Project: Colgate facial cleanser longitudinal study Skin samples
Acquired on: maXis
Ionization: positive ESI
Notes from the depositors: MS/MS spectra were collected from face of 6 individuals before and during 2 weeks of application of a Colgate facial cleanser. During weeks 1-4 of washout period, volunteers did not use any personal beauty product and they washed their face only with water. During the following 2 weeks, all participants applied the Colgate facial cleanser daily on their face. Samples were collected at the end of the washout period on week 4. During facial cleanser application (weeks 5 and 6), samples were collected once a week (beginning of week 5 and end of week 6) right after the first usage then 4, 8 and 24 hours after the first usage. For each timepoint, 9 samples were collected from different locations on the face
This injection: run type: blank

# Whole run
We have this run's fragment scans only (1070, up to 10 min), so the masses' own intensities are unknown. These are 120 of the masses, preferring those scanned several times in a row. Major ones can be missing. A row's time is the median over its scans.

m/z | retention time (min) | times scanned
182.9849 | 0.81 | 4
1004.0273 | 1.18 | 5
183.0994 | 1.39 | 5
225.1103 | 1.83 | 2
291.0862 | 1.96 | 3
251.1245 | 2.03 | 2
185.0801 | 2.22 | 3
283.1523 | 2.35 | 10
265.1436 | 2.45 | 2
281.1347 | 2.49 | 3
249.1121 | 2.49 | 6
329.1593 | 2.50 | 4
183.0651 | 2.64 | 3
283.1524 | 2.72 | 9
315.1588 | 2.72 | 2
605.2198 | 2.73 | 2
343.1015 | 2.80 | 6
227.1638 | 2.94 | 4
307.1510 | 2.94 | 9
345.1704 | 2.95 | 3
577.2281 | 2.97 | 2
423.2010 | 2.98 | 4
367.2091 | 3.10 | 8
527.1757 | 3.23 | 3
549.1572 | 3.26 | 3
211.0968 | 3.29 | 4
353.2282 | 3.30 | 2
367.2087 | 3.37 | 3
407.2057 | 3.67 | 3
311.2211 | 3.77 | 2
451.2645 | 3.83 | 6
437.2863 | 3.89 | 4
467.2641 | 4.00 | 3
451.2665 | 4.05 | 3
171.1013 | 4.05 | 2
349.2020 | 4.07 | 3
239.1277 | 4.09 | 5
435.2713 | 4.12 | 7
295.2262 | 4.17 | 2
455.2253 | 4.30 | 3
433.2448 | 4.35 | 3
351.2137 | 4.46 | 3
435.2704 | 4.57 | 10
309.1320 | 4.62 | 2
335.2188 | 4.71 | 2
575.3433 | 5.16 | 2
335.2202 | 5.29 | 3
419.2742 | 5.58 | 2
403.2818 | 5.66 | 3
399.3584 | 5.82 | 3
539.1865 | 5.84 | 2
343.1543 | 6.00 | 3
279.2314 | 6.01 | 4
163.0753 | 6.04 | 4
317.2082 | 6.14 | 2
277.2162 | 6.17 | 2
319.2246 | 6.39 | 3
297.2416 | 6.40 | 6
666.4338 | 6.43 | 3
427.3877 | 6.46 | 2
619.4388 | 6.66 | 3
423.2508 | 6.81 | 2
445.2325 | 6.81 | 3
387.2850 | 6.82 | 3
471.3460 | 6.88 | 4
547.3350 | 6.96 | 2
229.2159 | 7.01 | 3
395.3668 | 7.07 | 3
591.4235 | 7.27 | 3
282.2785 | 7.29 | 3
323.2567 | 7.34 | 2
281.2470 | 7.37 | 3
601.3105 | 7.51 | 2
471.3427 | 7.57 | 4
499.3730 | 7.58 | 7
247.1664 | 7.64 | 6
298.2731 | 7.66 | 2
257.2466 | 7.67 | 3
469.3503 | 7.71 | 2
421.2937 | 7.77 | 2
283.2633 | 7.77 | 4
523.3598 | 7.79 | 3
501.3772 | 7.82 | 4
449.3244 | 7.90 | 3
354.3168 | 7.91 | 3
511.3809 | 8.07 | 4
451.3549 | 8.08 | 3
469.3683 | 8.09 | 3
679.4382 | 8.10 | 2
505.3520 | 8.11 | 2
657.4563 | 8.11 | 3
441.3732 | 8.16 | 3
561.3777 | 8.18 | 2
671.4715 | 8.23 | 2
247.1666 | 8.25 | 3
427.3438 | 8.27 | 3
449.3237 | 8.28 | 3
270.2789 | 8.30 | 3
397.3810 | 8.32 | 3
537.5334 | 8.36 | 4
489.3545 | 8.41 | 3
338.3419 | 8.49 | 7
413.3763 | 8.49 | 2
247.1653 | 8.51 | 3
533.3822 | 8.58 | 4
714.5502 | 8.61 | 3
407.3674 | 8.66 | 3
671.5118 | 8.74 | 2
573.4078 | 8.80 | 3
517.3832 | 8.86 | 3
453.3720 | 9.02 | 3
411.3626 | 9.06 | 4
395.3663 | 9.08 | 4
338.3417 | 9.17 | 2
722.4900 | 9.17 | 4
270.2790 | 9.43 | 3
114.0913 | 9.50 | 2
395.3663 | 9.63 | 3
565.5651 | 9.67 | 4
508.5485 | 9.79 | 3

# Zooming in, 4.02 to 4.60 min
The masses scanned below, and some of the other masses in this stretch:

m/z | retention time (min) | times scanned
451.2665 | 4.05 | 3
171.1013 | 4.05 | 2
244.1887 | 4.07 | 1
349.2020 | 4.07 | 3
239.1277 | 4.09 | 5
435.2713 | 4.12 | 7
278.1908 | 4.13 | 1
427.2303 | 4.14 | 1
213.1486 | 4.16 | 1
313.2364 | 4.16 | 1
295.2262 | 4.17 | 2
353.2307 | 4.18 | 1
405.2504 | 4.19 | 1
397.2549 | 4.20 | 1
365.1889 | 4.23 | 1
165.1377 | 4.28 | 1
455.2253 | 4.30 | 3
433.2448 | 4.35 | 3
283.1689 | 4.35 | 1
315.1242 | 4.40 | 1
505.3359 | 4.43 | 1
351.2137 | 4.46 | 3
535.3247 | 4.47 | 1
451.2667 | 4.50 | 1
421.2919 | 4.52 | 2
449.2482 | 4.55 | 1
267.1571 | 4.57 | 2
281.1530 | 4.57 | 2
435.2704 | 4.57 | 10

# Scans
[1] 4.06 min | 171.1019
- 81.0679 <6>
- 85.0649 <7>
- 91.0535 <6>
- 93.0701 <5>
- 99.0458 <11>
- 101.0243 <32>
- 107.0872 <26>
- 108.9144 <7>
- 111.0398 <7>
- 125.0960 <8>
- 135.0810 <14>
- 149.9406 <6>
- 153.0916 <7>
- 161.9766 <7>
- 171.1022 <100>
Peaks explained: 135.0810 C9H11O+, 101.0243 C4H5O3+. Likely formula C9H14O3 ([M+H]+, ion C9H15O3+). Confidence 0.85.
Chance of each structure for C9H14O3 [M+H]+: 4-methoxy-2-propyl-2,3-dihydropyran-6-one, CCCC1CC(OC)=CC(=O)O1, p=0.11; something else, p=0.89

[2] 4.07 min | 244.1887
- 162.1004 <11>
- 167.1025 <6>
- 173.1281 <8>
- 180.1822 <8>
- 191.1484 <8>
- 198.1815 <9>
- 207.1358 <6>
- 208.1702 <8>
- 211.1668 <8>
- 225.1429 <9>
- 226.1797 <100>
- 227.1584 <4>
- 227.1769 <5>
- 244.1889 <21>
Peaks explained: 226.1797 C13H24NO2+, 208.1702 C13H22NO+. Ion formula probably C13H26NO3+. Confidence 0.69.
Chance of each structure for C13H25NO3 [M+H]+: N-Undecanoylglycine, CCCCCCCCCCC(=O)NCC(=O)O, p=0.14; something else, p=0.86

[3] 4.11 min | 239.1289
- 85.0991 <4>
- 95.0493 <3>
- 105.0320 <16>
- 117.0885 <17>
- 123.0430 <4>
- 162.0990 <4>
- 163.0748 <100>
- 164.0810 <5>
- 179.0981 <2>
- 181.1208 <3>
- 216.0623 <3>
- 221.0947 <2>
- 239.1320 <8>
Likely formula C13H18O4 ([M+H]+, ion C13H19O4+). Confidence 0.83. Likely class: Benzene and substituted derivatives. This scan alone may not settle the call.
Chance of each structure for C13H18O4 [M+H]+: 1-(2-hydroxypropoxy)propan-2-yl benzoate, CC(O)COCC(C)OC(=O)c1ccccc1, p=0.29; 1-(1-hydroxypropan-2-yloxy)propan-2-yl benzoate, CC(CO)OCC(C)OC(=O)c1ccccc1, p=0.06; something else, p=0.65

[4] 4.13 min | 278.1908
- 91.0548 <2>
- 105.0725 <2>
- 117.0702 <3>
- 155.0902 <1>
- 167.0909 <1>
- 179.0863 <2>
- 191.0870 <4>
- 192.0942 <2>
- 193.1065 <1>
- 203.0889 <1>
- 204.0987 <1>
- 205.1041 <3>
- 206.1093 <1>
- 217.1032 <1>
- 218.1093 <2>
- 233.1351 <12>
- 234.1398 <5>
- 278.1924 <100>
Ion formula C20H24N+; adduct and structure open. This scan alone may not settle the call.

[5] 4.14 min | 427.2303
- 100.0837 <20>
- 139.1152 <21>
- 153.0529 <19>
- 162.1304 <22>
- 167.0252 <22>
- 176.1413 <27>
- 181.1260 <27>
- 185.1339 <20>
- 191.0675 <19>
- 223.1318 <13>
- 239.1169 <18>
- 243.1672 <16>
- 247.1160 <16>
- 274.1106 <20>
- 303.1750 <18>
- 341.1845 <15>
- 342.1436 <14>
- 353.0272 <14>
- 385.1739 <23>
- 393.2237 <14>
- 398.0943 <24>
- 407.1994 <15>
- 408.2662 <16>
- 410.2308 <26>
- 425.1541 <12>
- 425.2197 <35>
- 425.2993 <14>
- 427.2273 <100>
Ion formula C20H36NaO8+; adduct and structure open. Another ion of the same compound would help confirm this. Some main peaks are unassigned, so the spectrum may be mixed.

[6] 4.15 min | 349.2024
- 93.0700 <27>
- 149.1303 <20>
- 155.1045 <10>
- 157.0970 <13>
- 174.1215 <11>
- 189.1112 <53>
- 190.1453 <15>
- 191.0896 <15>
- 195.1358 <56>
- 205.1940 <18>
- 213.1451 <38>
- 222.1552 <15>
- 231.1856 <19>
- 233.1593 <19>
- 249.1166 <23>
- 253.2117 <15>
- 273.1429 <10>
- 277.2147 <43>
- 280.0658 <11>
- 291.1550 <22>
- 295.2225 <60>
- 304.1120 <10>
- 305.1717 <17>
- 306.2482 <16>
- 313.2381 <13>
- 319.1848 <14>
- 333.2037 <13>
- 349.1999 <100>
Ion formula probably C20H29O5+. This scan alone may not settle the call. Some main peaks are unassigned, so the spectrum may be mixed.

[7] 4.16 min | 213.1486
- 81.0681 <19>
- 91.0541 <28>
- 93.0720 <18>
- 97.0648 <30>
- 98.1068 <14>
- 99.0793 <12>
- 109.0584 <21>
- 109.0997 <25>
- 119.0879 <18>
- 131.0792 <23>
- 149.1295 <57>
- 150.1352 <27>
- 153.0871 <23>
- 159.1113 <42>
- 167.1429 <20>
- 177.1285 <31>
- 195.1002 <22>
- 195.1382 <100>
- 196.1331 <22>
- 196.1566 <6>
Assigned product ions: 195.1382 C12H19O2+, 177.1285 C12H17O+, 97.0648 C6H9O+, 91.0541 C7H7+. Ion formula C12H21O3+; adduct and structure open. Some main peaks are unassigned, so the spectrum may be mixed.

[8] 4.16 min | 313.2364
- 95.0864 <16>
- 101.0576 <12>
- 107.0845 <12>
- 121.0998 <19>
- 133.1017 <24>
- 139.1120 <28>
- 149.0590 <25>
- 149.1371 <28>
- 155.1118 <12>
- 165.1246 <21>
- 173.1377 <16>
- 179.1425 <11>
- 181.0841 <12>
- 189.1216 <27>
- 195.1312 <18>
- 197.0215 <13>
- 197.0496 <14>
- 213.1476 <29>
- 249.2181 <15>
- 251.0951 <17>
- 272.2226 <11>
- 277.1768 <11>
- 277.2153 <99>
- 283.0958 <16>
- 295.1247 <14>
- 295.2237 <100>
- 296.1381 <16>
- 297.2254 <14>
Fragment formulas: 277.2153 C18H29O2+, 213.1476 C12H21O3+. Ion formula C18H33O4+; adduct and structure open.

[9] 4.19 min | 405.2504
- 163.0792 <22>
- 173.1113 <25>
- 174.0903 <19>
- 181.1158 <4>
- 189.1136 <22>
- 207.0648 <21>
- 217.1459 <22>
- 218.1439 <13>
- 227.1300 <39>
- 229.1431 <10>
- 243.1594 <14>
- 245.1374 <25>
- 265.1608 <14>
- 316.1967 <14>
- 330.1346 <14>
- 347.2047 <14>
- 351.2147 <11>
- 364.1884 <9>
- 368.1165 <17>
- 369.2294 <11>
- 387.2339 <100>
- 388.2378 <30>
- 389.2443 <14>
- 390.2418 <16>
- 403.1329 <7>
Ion formula probably C20H37O8+. This scan alone may not settle the call.

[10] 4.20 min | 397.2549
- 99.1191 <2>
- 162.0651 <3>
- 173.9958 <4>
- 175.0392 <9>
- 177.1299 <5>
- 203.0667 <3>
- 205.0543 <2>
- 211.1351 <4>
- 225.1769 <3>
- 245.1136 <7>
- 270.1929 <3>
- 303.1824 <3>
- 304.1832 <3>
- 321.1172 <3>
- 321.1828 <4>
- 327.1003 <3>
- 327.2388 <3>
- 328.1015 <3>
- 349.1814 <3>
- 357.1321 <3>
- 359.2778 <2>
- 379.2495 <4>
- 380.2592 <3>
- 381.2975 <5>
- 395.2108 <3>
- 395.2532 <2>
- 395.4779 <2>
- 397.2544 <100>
Ion formula probably C20H38NaO6+. Another ion of the same compound would help confirm this.

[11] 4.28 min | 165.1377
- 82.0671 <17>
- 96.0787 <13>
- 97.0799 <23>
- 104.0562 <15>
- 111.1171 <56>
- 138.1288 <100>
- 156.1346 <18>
Likely formula C10H16N2 ([M+H]+, ion C10H17N2+). This scan alone may not settle the call. Confidence 0.77.
Chance of each structure for C10H16N2 [M+H]+: 2,5-diisocyano-2,5-dimethylhexane, [C-]#[N+]C(C)(C)CCC(C)(C)[N+]#[C-], p=0.25; 1,8-diisocyanooctane, [C-]#[N+]CCCCCCCC[N+]#[C-], p=0.11; 2,2,5,5-tetramethylhexanedinitrile, CC(C)(C#N)CCC(C)(C)C#N, p=0.08; 2,5-diisocyano-2,4-dimethylhexane, [C-]#[N+]C(C)C(C)CC(C)(C)[N+]#[C-], p=0.04; something else, p=0.52

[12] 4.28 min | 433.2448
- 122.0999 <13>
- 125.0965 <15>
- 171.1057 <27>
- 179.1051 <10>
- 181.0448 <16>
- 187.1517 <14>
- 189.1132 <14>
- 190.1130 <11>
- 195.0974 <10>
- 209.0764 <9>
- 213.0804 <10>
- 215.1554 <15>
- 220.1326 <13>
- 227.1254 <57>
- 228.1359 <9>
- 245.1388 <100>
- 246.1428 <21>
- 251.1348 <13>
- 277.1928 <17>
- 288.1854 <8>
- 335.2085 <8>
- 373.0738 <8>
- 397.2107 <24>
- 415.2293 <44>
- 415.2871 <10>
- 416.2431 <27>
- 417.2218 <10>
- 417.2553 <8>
Ion formula C21H37O9+; adduct and structure open. This scan alone may not settle the call.

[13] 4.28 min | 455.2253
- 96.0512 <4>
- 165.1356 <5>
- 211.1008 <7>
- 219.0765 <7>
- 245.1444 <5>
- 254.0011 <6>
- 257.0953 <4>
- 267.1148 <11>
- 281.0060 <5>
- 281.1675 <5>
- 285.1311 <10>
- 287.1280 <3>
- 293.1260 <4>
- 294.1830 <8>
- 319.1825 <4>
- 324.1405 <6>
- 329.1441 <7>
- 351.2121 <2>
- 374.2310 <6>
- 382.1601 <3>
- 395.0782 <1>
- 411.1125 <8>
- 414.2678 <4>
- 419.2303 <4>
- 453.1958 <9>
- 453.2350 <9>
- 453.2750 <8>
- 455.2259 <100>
Ion formula probably C21H36NaO9+. Another ion of the same compound would help confirm this.

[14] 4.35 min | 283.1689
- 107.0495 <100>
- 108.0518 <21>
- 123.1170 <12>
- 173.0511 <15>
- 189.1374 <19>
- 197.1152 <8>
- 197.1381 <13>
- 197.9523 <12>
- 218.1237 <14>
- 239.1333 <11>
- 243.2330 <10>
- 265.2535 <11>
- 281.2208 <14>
Ion formula C19H23O2+; adduct and structure open. This scan alone may not settle the call.

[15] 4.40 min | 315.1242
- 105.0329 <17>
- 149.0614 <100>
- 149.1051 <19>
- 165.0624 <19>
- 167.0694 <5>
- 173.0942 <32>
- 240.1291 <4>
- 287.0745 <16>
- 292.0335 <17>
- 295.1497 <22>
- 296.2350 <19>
Ion formula probably C18H19O5+. This scan alone may not settle the call. Some main peaks are unassigned, so the spectrum may be mixed.

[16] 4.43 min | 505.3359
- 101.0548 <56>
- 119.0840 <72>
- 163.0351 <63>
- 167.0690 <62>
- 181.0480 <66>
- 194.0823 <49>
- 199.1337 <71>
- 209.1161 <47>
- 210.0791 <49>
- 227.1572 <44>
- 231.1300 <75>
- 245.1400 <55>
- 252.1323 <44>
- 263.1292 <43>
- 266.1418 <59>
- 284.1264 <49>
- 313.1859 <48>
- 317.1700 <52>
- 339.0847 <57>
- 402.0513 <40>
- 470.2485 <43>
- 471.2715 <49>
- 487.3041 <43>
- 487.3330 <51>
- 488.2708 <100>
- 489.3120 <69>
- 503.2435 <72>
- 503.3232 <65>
Ion formula probably C24H50NaO9+. Another ion of the same compound would help confirm this.

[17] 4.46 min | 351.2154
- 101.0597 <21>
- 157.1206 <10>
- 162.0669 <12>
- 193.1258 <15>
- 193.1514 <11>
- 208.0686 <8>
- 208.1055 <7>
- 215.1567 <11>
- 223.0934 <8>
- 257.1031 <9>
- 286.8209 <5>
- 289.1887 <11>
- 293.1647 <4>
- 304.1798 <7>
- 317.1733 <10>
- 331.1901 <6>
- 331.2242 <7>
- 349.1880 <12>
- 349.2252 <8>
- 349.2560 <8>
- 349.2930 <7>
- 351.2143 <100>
Ion formula probably C20H31O5+. This scan alone may not settle the call.

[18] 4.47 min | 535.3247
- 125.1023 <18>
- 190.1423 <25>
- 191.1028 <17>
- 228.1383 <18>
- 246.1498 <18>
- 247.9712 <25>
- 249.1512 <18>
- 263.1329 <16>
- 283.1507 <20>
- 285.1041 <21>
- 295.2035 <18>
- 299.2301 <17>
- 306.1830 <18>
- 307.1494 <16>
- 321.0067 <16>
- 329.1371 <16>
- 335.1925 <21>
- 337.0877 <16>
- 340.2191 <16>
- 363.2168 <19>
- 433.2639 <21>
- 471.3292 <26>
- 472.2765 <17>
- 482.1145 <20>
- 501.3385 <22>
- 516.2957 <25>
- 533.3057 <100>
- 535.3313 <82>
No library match. No confident formula. Losses from the precursor: H2S to 501.3385.

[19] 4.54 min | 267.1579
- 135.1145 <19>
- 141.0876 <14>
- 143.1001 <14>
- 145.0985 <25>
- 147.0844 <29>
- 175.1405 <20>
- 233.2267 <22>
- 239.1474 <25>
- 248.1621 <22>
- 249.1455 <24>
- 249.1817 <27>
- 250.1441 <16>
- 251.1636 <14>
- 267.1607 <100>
Ion formula probably C15H23O4+. This scan alone may not settle the call. Some main peaks are unassigned, so the spectrum may be mixed.

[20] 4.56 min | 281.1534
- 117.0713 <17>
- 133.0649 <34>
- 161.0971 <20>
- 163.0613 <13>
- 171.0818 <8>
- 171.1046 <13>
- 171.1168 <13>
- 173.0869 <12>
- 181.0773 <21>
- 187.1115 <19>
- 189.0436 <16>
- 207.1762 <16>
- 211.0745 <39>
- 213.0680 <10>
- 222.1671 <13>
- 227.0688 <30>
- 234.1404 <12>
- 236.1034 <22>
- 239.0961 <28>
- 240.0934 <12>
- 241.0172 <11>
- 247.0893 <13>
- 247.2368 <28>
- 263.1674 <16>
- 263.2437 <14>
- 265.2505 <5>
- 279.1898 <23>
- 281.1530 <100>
Fragments: 211.0745 C14H11O2+, 133.0649 C9H9O+. Ion formula probably C19H21O2+. Some main peaks are unassigned, so the spectrum may be mixed.

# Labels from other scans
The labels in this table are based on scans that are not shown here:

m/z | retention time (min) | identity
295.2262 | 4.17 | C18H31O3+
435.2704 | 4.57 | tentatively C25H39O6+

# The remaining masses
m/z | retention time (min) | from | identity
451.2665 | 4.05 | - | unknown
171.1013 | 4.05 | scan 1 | probably C9H14O3 [M+H]+
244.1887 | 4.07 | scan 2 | tentatively C13H26NO3+
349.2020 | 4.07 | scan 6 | tentatively C20H29O5+ (the spectrum may be mixed)
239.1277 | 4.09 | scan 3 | probably C13H18O4 [M+H]+
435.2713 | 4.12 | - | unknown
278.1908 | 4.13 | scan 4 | probably C20H24N+
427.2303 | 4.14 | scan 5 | probably C20H36NaO8+ (the spectrum may be mixed)
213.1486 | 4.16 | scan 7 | probably C12H21O3+ (the spectrum may be mixed)
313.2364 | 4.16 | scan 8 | probably C18H33O4+
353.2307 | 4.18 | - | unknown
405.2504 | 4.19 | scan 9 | tentatively C20H37O8+
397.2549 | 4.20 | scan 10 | tentatively C20H38NaO6+
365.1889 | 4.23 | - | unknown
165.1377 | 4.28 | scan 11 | probably C10H16N2 [M+H]+
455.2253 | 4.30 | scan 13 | tentatively C21H36NaO9+
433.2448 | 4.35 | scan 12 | probably C21H37O9+
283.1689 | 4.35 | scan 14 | probably C19H23O2+
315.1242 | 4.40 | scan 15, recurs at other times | tentatively C18H19O5+ (the spectrum may be mixed) (perhaps background, or a peak's tail)
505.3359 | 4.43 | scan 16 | tentatively C24H50NaO9+
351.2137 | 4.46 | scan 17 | tentatively C20H31O5+
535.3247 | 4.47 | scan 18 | unknown
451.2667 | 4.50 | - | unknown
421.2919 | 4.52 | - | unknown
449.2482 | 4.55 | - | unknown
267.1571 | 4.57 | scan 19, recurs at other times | tentatively C15H23O4+ (the spectrum may be mixed) (perhaps background, or a peak's tail)
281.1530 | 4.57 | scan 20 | tentatively C19H21O2+ (the spectrum may be mixed)